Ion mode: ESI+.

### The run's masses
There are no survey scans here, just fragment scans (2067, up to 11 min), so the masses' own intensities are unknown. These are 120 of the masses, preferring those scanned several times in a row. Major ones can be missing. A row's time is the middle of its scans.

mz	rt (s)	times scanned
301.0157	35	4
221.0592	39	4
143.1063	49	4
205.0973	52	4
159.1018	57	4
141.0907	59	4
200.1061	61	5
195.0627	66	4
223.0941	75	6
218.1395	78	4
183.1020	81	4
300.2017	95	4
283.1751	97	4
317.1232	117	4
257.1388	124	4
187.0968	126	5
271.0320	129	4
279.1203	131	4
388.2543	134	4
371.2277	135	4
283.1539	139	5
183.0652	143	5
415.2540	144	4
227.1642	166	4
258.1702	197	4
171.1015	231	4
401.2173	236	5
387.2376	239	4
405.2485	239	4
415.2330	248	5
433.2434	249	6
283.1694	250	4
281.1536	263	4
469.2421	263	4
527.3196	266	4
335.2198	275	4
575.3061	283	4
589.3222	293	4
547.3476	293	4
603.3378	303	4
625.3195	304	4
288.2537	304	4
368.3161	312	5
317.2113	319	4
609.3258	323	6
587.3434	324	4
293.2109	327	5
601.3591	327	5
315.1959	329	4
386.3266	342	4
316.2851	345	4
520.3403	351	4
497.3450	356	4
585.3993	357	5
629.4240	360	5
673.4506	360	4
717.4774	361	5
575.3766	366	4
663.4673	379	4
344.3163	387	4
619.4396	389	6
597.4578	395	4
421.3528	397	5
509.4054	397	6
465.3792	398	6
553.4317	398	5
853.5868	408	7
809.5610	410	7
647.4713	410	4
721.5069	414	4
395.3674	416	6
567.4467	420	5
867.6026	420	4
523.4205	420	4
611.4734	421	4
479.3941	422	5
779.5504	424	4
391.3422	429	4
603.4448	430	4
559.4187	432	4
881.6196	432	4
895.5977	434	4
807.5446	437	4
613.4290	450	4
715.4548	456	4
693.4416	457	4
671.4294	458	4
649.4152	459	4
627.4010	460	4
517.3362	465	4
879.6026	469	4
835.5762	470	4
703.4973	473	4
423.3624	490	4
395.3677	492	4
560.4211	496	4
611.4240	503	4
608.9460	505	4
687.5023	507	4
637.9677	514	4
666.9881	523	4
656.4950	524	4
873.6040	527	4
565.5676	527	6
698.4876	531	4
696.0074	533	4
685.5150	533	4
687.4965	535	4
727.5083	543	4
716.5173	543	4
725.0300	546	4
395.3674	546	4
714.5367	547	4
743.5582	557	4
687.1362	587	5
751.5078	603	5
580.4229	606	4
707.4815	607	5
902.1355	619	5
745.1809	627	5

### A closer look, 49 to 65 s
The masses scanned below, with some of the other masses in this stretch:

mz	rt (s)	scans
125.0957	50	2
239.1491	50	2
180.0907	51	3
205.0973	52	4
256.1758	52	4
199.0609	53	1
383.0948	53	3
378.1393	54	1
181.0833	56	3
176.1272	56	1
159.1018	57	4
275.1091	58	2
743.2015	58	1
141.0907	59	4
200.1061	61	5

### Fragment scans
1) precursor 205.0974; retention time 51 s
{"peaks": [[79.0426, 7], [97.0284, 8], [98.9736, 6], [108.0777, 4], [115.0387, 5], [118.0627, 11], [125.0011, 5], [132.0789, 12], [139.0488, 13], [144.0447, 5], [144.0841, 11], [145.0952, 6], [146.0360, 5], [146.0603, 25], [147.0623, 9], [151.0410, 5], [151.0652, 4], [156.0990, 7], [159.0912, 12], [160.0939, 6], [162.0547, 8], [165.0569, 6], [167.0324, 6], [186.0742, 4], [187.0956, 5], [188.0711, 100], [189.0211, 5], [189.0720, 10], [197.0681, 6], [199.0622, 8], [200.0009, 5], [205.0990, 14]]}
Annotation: Likely formula C11H12N2O2 ([M+H]+, ion C11H13N2O2+).
Assigned peaks:
- m/z 97.0284 C5H5O2+
- m/z 144.0447 C9H6NO+
- m/z 146.0603 C9H8NO+
- m/z 159.0912 C10H11N2+
- m/z 162.0547 C9H8NO2+
- m/z 188.0711 C11H10NO2+
- m/z 205.0990 precursor
Possible structures for C11H12N2O2 [M+H]+ (probability):
- Tryptophan, NC(Cc1c[nH]c2ccccc12)C(=O)O: 26%
- 2-(1H-indol-3-ylmethylamino)acetic acid, O=C(O)CNCc1c[nH]c2ccccc12: 3%
- something else: 71%

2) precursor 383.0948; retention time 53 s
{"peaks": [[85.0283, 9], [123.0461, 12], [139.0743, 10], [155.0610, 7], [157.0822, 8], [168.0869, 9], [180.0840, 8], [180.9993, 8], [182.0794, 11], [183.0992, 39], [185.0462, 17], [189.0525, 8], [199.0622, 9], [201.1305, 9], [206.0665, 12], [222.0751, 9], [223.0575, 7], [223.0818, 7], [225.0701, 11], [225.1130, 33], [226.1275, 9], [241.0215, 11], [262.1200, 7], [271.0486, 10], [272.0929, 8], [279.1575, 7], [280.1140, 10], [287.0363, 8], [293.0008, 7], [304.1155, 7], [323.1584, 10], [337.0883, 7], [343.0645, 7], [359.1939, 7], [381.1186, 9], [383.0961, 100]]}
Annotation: Tentative composition C15H20NaO10+. Another ion of the same compound would help confirm this.

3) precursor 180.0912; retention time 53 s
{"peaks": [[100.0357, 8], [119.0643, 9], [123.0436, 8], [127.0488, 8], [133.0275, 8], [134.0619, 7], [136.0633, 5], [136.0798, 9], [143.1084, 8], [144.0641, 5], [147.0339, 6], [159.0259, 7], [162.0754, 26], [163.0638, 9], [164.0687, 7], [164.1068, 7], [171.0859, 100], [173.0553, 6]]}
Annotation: Unknown.

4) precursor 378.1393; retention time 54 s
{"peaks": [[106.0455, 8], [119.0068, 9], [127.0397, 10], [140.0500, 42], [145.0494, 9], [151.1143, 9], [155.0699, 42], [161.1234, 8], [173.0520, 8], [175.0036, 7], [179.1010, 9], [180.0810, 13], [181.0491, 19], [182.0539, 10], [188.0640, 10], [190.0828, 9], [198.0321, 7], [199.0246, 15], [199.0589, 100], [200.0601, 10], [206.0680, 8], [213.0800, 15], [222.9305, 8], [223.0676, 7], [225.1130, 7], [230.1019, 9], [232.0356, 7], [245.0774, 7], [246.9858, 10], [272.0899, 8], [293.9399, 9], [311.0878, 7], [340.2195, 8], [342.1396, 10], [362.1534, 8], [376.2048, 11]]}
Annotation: The ion is C15H24NO10+.
Assigned peaks:
- m/z 145.0494 C6H9O4+
- m/z 155.0699 C8H11O3+
- m/z 180.0810 C13H10N+
- m/z 181.0491 C9H9O4+
- m/z 199.0589 C9H11O5+
- m/z 230.1019 C10H16NO5+

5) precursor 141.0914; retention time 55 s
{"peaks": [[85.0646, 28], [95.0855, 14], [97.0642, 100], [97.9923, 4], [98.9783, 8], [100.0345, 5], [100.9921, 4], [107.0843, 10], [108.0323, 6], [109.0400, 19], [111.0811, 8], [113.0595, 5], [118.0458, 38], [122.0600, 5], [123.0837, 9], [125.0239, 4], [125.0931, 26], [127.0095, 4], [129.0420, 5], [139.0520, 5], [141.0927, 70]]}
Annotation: Losses from the precursor: CH2O2 to 95.0855. By mass alone: 113.0595 C6H9O2+, 95.0855 C7H11+, 85.0646 C5H9O+.

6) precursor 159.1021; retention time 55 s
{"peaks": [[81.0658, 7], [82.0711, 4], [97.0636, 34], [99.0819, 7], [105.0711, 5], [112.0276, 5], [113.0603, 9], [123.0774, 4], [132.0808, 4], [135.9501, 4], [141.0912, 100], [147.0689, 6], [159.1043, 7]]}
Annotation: Likely formula C8H14O3 ([M+H]+, ion C8H15O3+). A better scan would help confirm this.
Assigned peaks:
- m/z 97.0636 C6H9O+
- m/z 113.0603 C6H9O2+
- m/z 141.0912 C8H13O2+

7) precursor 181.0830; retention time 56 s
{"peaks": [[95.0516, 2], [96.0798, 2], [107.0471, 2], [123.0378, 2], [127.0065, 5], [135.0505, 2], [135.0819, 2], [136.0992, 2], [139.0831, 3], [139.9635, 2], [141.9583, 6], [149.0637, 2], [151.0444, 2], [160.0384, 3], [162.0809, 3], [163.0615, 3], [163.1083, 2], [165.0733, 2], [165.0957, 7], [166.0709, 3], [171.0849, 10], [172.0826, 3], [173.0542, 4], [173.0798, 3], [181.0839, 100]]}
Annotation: Comes out with scan 6, and the two masses fit one molecule, C8H14O3, as [M+H]+ there and [M+Na]+ here. That would make the ion C8H14NaO3+.

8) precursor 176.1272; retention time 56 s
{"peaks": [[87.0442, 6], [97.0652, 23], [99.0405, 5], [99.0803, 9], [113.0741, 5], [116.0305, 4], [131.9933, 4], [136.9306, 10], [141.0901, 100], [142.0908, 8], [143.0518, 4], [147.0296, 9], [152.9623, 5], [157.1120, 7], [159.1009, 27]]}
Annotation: Likely formula C8H14O3 ([M+NH4]+, ion C8H18NO3+).
Assigned peaks:
- m/z 87.0442 C4H7O2+
- m/z 97.0652 C6H9O+
- m/z 99.0803 C6H11O+
- m/z 141.0901 C8H13O2+
- m/z 159.1009 C8H15O3+

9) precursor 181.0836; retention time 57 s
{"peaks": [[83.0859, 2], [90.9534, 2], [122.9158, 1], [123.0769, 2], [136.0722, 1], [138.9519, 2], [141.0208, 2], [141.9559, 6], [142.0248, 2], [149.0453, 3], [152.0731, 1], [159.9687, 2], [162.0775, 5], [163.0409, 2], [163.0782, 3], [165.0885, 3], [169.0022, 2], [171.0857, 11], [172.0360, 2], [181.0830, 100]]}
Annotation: Comes out with scan 6, and together they fit one molecule, C8H14O3, as [M+H]+ there and [M+Na]+ here. So this ion is probably C8H14NaO3+.

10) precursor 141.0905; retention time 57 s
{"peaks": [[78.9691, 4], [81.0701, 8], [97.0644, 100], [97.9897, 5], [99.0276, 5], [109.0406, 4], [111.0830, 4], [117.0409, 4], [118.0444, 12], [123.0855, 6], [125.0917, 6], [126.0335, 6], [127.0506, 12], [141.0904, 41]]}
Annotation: Comes out with scan 6, and together they fit one molecule, C8H14O3, as [M+H]+ there and [M+H-H2O]+ here. That would make the ion C8H13O2+.
Assigned peaks:
- m/z 81.0701 C6H9+
- m/z 97.0644 C6H9O+
- m/z 141.0904 precursor

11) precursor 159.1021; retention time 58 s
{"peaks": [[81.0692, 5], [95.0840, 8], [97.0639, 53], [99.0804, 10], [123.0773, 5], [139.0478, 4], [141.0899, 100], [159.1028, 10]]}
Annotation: Likely formula C8H14O3 ([M+H]+, ion C8H15O3+). A better scan would help confirm this.
Assigned peaks:
- m/z 81.0692 C6H9+
- m/z 97.0639 C6H9O+
- m/z 99.0804 C6H11O+
- m/z 141.0899 C8H13O2+
- m/z 159.1028 precursor

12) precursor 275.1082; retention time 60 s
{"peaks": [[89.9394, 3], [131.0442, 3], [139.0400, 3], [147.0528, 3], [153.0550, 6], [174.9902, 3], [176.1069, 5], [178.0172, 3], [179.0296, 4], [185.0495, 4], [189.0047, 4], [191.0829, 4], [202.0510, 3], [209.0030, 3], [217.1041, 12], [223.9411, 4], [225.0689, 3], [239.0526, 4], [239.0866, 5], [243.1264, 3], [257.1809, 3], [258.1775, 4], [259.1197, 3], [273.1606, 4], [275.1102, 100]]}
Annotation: Losses from the precursor: 2 H2O to 239.0866. By mass alone: 153.0550 C8H9O3+.

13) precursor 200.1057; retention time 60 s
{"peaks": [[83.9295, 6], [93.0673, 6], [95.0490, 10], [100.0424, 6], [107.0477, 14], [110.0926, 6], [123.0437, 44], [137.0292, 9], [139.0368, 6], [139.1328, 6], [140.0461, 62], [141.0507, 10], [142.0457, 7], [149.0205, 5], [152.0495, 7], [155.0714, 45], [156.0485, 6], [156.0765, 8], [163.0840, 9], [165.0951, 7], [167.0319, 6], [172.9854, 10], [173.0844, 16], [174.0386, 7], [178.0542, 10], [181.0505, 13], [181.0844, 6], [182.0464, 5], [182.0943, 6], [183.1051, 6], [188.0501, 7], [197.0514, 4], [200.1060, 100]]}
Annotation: By mass alone: 95.0490 C6H7O+.

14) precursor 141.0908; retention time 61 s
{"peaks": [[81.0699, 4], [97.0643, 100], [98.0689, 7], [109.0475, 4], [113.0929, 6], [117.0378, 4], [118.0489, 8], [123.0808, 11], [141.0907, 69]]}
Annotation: Comes out with scan 6, and together they fit one molecule, C8H14O3, as [M+H]+ there and [M+H-H2O]+ here. So this ion is probably C8H13O2+.
Assigned peaks:
- m/z 81.0699 C6H9+
- m/z 97.0643 C6H9O+
- m/z 123.0808 C8H11O+
- m/z 141.0907 precursor

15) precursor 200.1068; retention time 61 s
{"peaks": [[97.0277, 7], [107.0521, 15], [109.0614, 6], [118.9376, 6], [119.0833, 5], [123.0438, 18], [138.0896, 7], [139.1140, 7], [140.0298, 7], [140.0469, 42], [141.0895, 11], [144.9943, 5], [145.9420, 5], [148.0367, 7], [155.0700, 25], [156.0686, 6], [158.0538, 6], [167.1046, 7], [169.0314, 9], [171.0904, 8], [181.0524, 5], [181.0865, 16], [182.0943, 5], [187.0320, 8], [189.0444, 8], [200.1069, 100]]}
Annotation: Tentative composition C13H14NO+. A better scan would help confirm this.

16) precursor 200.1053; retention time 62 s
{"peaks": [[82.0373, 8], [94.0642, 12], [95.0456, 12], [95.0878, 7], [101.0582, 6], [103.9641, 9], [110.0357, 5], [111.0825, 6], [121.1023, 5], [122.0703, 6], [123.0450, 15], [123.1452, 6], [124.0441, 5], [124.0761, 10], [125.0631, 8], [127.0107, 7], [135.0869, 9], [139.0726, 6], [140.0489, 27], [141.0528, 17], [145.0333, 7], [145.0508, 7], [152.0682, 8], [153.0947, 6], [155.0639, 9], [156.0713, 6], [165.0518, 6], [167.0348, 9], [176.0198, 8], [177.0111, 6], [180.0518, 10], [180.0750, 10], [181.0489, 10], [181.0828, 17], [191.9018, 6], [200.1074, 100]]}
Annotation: By mass alone: 124.0761 C7H10NO+, 94.0642 C6H8N+.

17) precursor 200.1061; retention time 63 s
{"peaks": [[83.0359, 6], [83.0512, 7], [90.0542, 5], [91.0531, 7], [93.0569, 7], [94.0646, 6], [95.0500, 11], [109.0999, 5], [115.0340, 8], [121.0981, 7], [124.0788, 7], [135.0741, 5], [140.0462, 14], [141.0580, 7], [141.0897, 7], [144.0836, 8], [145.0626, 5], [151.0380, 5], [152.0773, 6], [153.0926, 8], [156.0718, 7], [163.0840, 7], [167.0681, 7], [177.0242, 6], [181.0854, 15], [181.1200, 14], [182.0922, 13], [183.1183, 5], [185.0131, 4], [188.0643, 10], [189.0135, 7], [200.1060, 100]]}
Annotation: Tentative composition C13H14NO+. A better scan would help confirm this.

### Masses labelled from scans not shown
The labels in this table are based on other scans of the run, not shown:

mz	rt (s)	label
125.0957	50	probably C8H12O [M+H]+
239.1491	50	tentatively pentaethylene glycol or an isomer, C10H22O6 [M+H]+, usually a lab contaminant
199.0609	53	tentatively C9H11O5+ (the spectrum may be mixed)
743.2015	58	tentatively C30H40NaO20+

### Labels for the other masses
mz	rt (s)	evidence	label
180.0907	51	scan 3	unassigned
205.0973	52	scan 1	probably C11H12N2O2 [M+H]+
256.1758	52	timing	probably [M+NH4]+ of the molecule that gives 239.1491 (tentatively pentaethylene glycol or an isomer), usually a lab contaminant
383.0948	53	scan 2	tentatively C15H20NaO10+
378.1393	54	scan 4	C15H24NO10+
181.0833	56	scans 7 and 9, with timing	probably [M+Na]+ of the molecule that gives 159.1018 (C8H14O3)
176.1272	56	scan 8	probably C8H14O3 [M+NH4]+
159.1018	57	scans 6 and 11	probably C8H14O3 [M+H]+
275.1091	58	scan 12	unassigned
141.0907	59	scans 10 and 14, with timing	probably [M+H-H2O]+ of the molecule that gives 159.1018 (C8H14O3)
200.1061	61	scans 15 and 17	tentatively C13H14NO+

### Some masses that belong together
- At 50 s, 2 masses probably come from one molecule, tentatively pentaethylene glycol or an isomer (C10H22O6), usually a lab contaminant: 239.1491 [M+H]+ and 256.1758 [M+NH4]+.
- At 57 s, 3 masses probably come from one molecule, C8H14O3: 159.1018 [M+H]+, 181.0833 [M+Na]+ and 141.0907 [M+H-H2O]+.